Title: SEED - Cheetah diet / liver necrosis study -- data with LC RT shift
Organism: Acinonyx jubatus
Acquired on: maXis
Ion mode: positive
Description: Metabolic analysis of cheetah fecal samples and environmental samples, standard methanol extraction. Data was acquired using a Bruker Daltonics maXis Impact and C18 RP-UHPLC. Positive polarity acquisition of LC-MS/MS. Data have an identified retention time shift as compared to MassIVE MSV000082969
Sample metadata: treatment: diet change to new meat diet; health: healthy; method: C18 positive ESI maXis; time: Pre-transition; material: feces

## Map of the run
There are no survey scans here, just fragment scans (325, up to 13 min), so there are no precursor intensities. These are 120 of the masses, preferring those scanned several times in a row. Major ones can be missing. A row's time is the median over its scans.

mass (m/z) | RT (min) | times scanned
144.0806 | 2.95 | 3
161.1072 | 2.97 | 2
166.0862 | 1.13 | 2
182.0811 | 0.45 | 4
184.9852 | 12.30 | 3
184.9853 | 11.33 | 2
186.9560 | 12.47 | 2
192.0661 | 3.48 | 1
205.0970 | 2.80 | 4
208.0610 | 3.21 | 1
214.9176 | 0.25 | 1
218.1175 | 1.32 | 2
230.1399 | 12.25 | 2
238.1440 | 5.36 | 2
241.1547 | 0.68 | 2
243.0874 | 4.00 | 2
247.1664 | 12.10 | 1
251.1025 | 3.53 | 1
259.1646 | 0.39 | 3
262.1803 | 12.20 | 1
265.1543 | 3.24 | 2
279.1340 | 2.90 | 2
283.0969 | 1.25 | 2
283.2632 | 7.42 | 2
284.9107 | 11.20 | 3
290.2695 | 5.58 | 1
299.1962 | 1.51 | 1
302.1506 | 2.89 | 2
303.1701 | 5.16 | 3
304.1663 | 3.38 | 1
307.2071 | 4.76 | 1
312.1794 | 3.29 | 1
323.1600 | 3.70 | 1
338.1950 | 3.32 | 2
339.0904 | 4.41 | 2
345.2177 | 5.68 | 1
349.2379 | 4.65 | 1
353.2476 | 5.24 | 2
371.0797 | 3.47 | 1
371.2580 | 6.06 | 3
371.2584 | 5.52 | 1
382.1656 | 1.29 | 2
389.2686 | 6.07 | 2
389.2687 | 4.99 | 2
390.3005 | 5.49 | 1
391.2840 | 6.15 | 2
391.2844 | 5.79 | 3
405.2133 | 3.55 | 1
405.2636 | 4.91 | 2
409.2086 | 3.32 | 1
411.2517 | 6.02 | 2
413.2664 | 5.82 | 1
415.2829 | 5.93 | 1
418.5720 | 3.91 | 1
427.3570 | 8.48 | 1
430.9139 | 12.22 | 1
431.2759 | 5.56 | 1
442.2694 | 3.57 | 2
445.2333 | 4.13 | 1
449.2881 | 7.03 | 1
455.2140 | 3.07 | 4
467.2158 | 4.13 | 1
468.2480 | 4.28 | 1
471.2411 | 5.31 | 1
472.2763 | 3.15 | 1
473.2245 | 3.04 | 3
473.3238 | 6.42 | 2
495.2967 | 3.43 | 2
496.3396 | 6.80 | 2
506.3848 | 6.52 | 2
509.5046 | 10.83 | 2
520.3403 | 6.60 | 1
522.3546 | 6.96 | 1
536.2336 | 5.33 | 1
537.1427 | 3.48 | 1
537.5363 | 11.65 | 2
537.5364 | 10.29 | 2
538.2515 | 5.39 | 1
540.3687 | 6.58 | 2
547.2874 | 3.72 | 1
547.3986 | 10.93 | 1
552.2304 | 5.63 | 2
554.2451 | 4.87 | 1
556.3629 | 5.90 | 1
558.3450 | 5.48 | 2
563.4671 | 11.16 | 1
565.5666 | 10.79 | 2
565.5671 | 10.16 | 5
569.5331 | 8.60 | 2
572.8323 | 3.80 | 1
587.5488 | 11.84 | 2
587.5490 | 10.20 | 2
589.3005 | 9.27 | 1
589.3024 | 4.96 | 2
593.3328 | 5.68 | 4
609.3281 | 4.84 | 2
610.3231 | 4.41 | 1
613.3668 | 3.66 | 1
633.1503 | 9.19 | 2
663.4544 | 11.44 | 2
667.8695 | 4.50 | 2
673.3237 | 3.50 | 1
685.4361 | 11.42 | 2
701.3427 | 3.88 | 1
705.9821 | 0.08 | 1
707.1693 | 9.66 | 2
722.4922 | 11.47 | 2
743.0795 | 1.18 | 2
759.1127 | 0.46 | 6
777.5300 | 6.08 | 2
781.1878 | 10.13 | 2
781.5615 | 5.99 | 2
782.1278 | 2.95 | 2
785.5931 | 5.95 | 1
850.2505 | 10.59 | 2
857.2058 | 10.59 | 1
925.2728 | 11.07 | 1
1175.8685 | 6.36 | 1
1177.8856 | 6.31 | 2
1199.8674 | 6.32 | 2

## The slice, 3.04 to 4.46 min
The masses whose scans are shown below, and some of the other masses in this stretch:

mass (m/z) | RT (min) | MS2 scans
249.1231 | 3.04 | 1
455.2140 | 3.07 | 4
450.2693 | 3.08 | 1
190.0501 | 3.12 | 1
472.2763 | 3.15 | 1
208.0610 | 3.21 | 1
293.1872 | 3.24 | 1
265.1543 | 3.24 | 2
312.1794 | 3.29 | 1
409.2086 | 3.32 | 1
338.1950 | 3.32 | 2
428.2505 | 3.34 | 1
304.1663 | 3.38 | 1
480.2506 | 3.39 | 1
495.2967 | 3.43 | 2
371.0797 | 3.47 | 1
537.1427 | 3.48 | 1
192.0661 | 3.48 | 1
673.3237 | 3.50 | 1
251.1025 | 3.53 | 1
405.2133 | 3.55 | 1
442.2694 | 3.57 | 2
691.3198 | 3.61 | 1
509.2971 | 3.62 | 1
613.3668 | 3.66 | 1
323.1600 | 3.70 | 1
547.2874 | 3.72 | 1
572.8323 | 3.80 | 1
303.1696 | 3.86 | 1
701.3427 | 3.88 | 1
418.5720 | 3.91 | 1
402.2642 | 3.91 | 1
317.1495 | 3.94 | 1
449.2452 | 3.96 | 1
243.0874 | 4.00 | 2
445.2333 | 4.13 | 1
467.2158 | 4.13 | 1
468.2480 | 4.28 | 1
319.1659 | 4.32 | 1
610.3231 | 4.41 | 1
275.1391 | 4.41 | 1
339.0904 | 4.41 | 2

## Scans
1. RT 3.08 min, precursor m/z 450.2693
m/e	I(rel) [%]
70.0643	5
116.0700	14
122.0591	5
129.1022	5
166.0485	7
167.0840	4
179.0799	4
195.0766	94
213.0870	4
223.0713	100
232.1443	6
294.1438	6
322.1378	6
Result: Fragments with one fitting formula: 129.1022 C6H13N2O+, 116.0700 C5H10NO2+, 70.0643 C4H8N+. Formula: undetermined. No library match.

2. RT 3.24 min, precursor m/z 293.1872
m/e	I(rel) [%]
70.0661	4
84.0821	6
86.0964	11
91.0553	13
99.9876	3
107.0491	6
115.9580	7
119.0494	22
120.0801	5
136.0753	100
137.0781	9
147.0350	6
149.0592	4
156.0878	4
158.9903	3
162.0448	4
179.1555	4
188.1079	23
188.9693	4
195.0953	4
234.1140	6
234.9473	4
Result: C16H25N2O3+; most likely C16H25N2O3 as [M]+. No structure assigned. A better scan would help confirm this.
Assigned peaks:
  86.0964 = C5H12N+
  107.0491 = C7H7O+ (loss of C9H18N2O2)
  119.0494 = C8H7O+ (loss of C8H18N2O2)
  120.0801 = C8H10N+ (loss of C8H15NO3)
  136.0753 = C8H10NO+ (loss of C8H15NO2)
  149.0592 = C9H9O2+ (loss of C7H16N2O)
Ranked candidates for C16H25N2O3 [M]+:
  C[N+](C)(C)CCCC(=O)NC(Cc1ccccc1)C(=O)O (in silico), p=0.16
  none of these, p=0.84

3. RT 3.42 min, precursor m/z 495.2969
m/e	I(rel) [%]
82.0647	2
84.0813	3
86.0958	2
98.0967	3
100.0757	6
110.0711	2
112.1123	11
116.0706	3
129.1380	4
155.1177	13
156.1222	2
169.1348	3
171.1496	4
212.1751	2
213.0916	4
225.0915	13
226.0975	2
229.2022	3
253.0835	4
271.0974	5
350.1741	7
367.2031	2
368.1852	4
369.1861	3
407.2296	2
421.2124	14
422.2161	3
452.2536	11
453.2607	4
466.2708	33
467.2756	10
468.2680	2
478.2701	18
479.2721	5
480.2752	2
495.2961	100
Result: C28H39N4O4+; most likely C28H38N4O4 as [M+H]+. No structure assigned. Likely class: Macrolactams.
Assigned peaks:
  82.0647 = C5H8N+
  84.0813 = C5H10N+
  86.0958 = C5H12N+
  98.0967 = C6H12N+
  100.0757 = C5H10NO+
  110.0711 = C5H8N3+
  112.1123 = C7H14N+
  116.0706 = C5H10NO2+
  129.1380 = C7H17N2+
  155.1177 = C8H15N2O+
  171.1496 = C9H19N2O+
  212.1751 = C11H22N3O+
  213.0916 = C14H13O2+
  225.0915 = C15H13O2+
  229.2022 = C11H25N4O+
  253.0835 = C14H11N3O2+•
  271.0974 = C17H11N4+
  350.1741 = C22H24NO3+ (loss of C6H15N3O)
  368.1852 = C22H26NO4+ (loss of C6H13N3)
  421.2124 = C25H29N2O4+ (loss of C3H10N2)
  452.2536 = C26H34N3O4+ (loss of C2H5N)
  453.2607 = C26H35N3O4+•
  466.2708 = C27H36N3O4+ (loss of CH3N)
  478.2701 = C28H36N3O4+ (loss of NH3)
  495.2961 = C28H39N4O4+ (precursor)
Ranked candidates for C28H38N4O4 [M+H]+:
  O=C1CC2NCCCNCCCCN(CCCN1)C(=O)CCc1ccc(O)c(c1)Oc1ccc2cc1 (in silico), p=0.17
  none of these, p=0.83

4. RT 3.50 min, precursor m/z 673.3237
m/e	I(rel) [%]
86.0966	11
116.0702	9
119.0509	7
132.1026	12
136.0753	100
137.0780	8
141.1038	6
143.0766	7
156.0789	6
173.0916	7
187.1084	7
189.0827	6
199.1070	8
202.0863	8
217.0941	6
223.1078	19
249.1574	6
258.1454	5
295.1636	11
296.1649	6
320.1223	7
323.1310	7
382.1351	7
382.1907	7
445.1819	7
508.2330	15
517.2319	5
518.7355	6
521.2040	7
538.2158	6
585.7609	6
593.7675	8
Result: Fragments with one fitting formula: 173.0916 C7H13N2O3+, 136.0753 C8H10NO+, 116.0702 C5H10NO2+, 86.0966 C5H12N+. Often a marker: 136.0753 (tyrosine immonium); isomers are possible. Formula: undetermined. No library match.

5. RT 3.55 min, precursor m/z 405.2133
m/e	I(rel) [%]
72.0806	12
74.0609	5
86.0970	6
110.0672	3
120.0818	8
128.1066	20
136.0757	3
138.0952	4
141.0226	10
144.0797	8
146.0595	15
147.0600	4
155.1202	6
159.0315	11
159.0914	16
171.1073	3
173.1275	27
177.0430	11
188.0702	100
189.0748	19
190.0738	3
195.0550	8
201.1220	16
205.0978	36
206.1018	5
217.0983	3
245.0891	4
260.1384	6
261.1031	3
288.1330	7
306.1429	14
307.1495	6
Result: Likely CC(C)C(N)C(=O)NC(C(=O)NC(Cc1c[nH]c2ccccc12)C(=O)O)C(C)O or a close isomer (C20H28N4O5, [M+H]+). Likely class: Polypeptides.
Assigned peaks:
  72.0806 = C4H10N+
  86.0970 = C5H12N+
  128.1066 = C7H14NO+
  144.0797 = C10H10N+
  146.0595 = C9H8NO+
  159.0315 = C9H5NO2+•
  159.0914 = C10H11N2+
  173.1275 = C8H17N2O2+
  188.0702 = C11H10NO2+
  195.0550 = C12H7N2O+
  201.1220 = C9H17N2O3+
  260.1384 = C14H18N3O2+ (loss of C6H11NO3)
  288.1330 = C15H18N3O3+ (loss of C5H11NO2)
  306.1429 = C15H20N3O4+ (loss of C5H9NO)

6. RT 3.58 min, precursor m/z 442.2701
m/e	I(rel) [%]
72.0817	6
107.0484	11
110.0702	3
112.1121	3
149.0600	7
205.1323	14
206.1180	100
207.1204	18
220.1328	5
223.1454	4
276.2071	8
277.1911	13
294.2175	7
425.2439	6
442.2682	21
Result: C25H36N3O4+; most likely C25H35N3O4 as [M+H]+. No structure assigned. Likely class: Phenols.
Assigned peaks:
  107.0484 = C7H7O+
  149.0600 = C9H9O2+
  205.1323 = C12H17N2O+
  206.1180 = C12H16NO2+
  220.1328 = C13H18NO2+
  276.2071 = C16H26N3O+ (loss of C9H10O3)
  277.1911 = C16H25N2O2+ (loss of C9H11NO2)
  294.2175 = C16H28N3O2+ (loss of C9H8O2)
  425.2439 = C25H33N2O4+ (loss of NH3)
  442.2682 = C25H36N3O4+ (precursor)
Ranked candidates for C25H35N3O4 [M+H]+:
  NCCCCN(CCCNC(=O)CCc1ccc(O)cc1)C(=O)CCc1ccc(O)cc1 (in silico), p=0.11
  O=C(CCc1ccc(O)cc1)NCCCCNCCCNC(=O)CCc1ccc(O)cc1 (in silico), p=0.05
  none of these, p=0.84

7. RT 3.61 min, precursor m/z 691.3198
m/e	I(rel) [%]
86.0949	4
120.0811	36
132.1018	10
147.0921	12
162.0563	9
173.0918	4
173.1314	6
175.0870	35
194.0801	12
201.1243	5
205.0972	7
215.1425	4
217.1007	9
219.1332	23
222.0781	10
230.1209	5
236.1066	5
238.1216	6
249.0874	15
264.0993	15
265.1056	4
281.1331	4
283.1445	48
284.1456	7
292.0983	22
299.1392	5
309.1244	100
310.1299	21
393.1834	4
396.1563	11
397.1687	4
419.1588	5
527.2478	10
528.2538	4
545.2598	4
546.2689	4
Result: Ion formula probably C33H47N4O12+.
Assigned peaks:
  120.0811 = C8H10N+
  132.1018 = C6H14NO2+
  147.0921 = C9H11N2+
  173.1314 = C13H17+
  175.0870 = C10H11N2O+
  194.0801 = C10H12NO3+
  205.0972 = C11H13N2O2+
  215.1425 = C15H19O+
  217.1007 = C17H13+
  219.1332 = C9H19N2O4+
  222.0781 = C14H10N2O+•
  236.1066 = C16H14NO+
  238.1216 = C16H16NO+
  249.0874 = C12H13N2O4+
  283.1445 = C17H19N2O2+
  292.0983 = C6H18N3O10+
  299.1392 = C17H19N2O3+
  309.1244 = C21H15N3+•
  393.1834 = C11H29N4O11+
  545.2598 = C27H37N4O8+ (loss of C6H10O4)

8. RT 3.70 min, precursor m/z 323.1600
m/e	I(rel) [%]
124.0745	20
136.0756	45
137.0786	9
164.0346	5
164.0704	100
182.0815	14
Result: Ion formula probably C16H23N2O5+.
Assigned peaks:
  124.0745 = C7H10NO+ (loss of C9H13NO4)
  136.0756 = C8H10NO+ (loss of C8H13NO4)
  164.0346 = C8H6NO3+ (loss of C8H17NO2)
  164.0704 = C9H10NO2+ (loss of C7H13NO3)
  182.0815 = C9H12NO3+ (loss of C7H11NO2)

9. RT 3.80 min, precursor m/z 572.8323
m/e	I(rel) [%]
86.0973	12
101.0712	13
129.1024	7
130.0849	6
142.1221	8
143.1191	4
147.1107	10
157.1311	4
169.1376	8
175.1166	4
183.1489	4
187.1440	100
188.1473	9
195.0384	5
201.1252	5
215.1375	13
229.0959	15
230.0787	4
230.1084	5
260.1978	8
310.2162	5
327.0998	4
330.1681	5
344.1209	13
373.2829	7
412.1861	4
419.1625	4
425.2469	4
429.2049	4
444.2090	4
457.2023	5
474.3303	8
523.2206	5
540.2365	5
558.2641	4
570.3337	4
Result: Fragments with one fitting formula: 129.1024 C6H13N2O+, 101.0712 C4H9N2O+. Formula: undetermined. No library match.

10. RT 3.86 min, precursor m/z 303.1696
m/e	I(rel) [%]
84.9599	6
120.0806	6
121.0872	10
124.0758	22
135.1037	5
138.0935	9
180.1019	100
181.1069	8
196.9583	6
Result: Ion formula probably C17H23N2O3+.
Assigned peaks:
  120.0806 = C8H10N+ (loss of C9H13NO3)
  124.0758 = C7H10NO+ (loss of C10H13NO2)
  180.1019 = C10H14NO2+ (loss of C7H9NO)

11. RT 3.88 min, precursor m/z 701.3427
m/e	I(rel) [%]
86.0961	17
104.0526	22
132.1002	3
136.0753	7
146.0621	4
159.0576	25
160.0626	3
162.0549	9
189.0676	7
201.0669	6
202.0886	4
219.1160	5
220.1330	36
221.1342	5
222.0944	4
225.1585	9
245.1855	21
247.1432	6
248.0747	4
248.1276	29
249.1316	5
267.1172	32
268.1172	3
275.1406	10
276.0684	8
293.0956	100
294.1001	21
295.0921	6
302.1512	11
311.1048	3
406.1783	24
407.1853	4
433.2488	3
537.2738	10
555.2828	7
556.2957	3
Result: Fragments with one fitting formula: 136.0753 C8H10NO+, 86.0961 C5H12N+. Often a marker: 86.0961 (leucine or isoleucine immonium); isomers are possible. Formula: undetermined. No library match.

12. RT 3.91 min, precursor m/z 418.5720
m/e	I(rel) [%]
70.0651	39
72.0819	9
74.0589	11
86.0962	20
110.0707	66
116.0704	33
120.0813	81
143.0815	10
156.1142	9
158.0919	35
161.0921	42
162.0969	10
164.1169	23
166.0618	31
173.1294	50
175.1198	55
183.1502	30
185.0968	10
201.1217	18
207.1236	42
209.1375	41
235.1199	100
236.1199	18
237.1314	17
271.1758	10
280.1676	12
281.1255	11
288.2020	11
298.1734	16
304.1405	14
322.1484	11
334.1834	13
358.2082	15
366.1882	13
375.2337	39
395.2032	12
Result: Fragments with one fitting formula: 161.0921 C6H13N2O3+, 158.0919 C6H12N3O2+, 143.0815 C6H11N2O2+, 120.0813 C8H10N+, 116.0704 C5H10NO2+, 110.0707 C5H8N3+, 86.0962 C5H12N+, 70.0651 C4H8N+. Often a marker: 120.0813 (phenylalanine immonium), 110.0707 (histidine immonium), 86.0962 (leucine or isoleucine immonium); isomers are possible. Formula: undetermined. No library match.

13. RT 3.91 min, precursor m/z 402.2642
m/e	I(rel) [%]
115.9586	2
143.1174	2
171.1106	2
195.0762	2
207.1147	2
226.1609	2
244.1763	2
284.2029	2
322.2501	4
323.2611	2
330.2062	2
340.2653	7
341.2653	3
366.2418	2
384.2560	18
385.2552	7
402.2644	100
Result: Ion formula probably C24H36NO4+. A better scan would help confirm this.

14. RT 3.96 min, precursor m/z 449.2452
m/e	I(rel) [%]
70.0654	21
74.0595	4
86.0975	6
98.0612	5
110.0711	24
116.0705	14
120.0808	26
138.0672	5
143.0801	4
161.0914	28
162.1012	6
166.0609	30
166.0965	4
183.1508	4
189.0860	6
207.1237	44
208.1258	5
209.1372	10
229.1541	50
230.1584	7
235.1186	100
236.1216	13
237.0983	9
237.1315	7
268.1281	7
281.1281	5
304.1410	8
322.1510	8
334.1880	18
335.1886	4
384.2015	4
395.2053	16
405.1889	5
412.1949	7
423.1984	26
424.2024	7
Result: Reads as magnesium adduct ion (MgC17H37N4O8+).

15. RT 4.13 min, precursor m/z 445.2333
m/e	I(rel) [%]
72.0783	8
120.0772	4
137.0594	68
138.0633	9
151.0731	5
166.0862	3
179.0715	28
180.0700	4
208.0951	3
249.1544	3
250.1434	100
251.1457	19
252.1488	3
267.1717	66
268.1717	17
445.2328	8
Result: Tentatively JBIR-94, COc1cc(CCC(=O)NCCCCNC(=O)CCc2ccc(O)c(OC)c2)ccc1O (C24H32N2O6, [M+H]+). A better scan would help confirm this.
Assigned peaks:
  137.0594 = C8H9O2+
  250.1434 = C14H20NO3+ (loss of C10H13NO3)
  445.2328 = C24H33N2O6+ (precursor)
Ranked candidates for C24H32N2O6 [M+H]+:
  JBIR-94, COc1cc(CCC(=O)NCCCCNC(=O)CCc2ccc(O)c(OC)c2)ccc1O, p=0.64
  none of these, p=0.36

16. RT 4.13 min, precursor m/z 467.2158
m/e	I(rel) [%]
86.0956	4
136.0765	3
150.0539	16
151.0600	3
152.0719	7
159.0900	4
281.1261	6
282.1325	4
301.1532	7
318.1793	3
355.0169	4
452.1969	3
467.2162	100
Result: Appears at about the same time as scan 15, and the two masses fit one molecule, C24H32N2O6, as [M+H]+ there and [M+Na]+ here. Without that clue: Ion formula probably C26H31N2O6+. A better scan would help confirm this.
Assigned peaks:
  86.0956 = C5H12N+
  150.0539 = C8H8NO2+
  281.1261 = C14H19NO5+•
  282.1325 = C14H20NO5+ (loss of C12H11NO)
  301.1532 = C17H21N2O3+ (loss of C9H10O3)
  467.2162 = C26H31N2O6+ (precursor)

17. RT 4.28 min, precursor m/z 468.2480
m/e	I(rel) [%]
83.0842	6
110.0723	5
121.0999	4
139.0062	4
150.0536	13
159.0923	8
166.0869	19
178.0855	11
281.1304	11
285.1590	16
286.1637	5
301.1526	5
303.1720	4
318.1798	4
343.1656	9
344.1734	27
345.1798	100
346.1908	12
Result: Ion formula probably C26H34N3O5+. A better scan would help confirm this.
Assigned peaks:
  159.0923 = C10H11N2+
  166.0869 = C9H12NO2+
  178.0855 = C10H12NO2+
  285.1590 = C17H21N2O2+ (loss of C9H13NO3)
  301.1526 = C17H21N2O3+ (loss of C9H13NO2)
  318.1798 = C17H24N3O3+ (loss of C9H10O2)
  343.1656 = C19H23N2O4+ (loss of C7H11NO)
  344.1734 = C19H24N2O4+•
  345.1798 = C19H25N2O4+ (loss of C7H9NO)
  346.1908 = C22H24N3O+ (loss of C4H10O4)

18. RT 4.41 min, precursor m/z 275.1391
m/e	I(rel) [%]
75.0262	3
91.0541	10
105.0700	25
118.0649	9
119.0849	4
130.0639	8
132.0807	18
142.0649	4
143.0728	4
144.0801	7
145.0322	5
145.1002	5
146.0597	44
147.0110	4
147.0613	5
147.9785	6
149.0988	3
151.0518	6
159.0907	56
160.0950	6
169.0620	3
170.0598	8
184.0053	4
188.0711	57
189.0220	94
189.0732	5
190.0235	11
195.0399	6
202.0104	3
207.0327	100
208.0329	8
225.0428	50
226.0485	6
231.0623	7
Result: [M+H]+ of C15H18N2O3; a weak lead is C4:0 N-Acyl Tryptophan, CCCC(=O)NC(Cc1c[nH]c2ccccc12)C(=O)O or something close to it. The candidate was generated in silico. Some main peaks are unassigned, so the spectrum may be mixed.

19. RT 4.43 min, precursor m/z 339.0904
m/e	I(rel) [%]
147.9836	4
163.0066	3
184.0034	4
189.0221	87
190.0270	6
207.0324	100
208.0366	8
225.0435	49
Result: Likely siloxane background ion.

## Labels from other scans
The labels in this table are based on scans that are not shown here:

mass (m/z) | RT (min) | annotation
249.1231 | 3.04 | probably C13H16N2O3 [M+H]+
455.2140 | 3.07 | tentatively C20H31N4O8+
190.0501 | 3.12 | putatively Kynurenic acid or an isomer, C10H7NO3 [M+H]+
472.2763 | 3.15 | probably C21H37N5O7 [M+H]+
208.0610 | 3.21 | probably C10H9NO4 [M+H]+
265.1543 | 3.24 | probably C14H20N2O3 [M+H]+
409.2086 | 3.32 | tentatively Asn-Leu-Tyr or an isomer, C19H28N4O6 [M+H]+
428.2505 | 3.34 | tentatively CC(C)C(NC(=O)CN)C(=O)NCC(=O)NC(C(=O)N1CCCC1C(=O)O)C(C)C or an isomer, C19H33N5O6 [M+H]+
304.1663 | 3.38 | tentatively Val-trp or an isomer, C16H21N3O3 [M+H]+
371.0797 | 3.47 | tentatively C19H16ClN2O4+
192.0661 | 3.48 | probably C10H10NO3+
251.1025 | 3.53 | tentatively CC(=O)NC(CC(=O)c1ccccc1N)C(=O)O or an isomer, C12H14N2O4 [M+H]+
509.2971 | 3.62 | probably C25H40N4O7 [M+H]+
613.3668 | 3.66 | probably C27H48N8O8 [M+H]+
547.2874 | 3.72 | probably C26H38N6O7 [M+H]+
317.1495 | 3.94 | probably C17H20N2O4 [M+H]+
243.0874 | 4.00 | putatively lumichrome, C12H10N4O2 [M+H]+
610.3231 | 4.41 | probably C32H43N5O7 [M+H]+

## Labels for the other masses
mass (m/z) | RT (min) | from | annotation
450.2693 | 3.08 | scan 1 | unlabelled
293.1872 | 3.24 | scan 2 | probably C16H25N2O3 [M]+
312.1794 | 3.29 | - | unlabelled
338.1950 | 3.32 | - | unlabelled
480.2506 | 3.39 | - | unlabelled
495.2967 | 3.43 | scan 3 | probably C28H38N4O4 [M+H]+
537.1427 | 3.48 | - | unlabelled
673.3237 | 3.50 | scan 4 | unlabelled
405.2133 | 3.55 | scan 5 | likely CC(C)C(N)C(=O)NC(C(=O)NC(Cc1c[nH]c2ccccc12)C(=O)O)C(C)O or an isomer, C20H28N4O5 [M+H]+
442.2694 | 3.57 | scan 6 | probably C25H35N3O4 [M+H]+
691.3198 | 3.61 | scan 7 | tentatively C33H47N4O12+
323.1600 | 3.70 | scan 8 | tentatively C16H23N2O5+
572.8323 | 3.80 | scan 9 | unlabelled
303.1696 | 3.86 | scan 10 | tentatively C17H23N2O3+
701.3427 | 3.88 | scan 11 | unlabelled
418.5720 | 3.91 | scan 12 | unlabelled
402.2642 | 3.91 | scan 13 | tentatively C24H36NO4+
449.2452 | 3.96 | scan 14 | probably a magnesium adduct ion
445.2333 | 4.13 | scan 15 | tentatively JBIR-94, C24H32N2O6 [M+H]+
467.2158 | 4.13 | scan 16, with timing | tentatively C26H31N2O6+, though it may just be [M+Na]+ of the molecule that gives 445.2333 (tentatively JBIR-94)
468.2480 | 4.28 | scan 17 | tentatively C26H34N3O5+
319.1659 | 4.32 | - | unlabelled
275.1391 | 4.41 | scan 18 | tentatively C4:0 N-Acyl Tryptophan or an isomer, C15H18N2O3 [M+H]+ (the spectrum may be mixed)
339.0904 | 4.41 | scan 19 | probably a siloxane background ion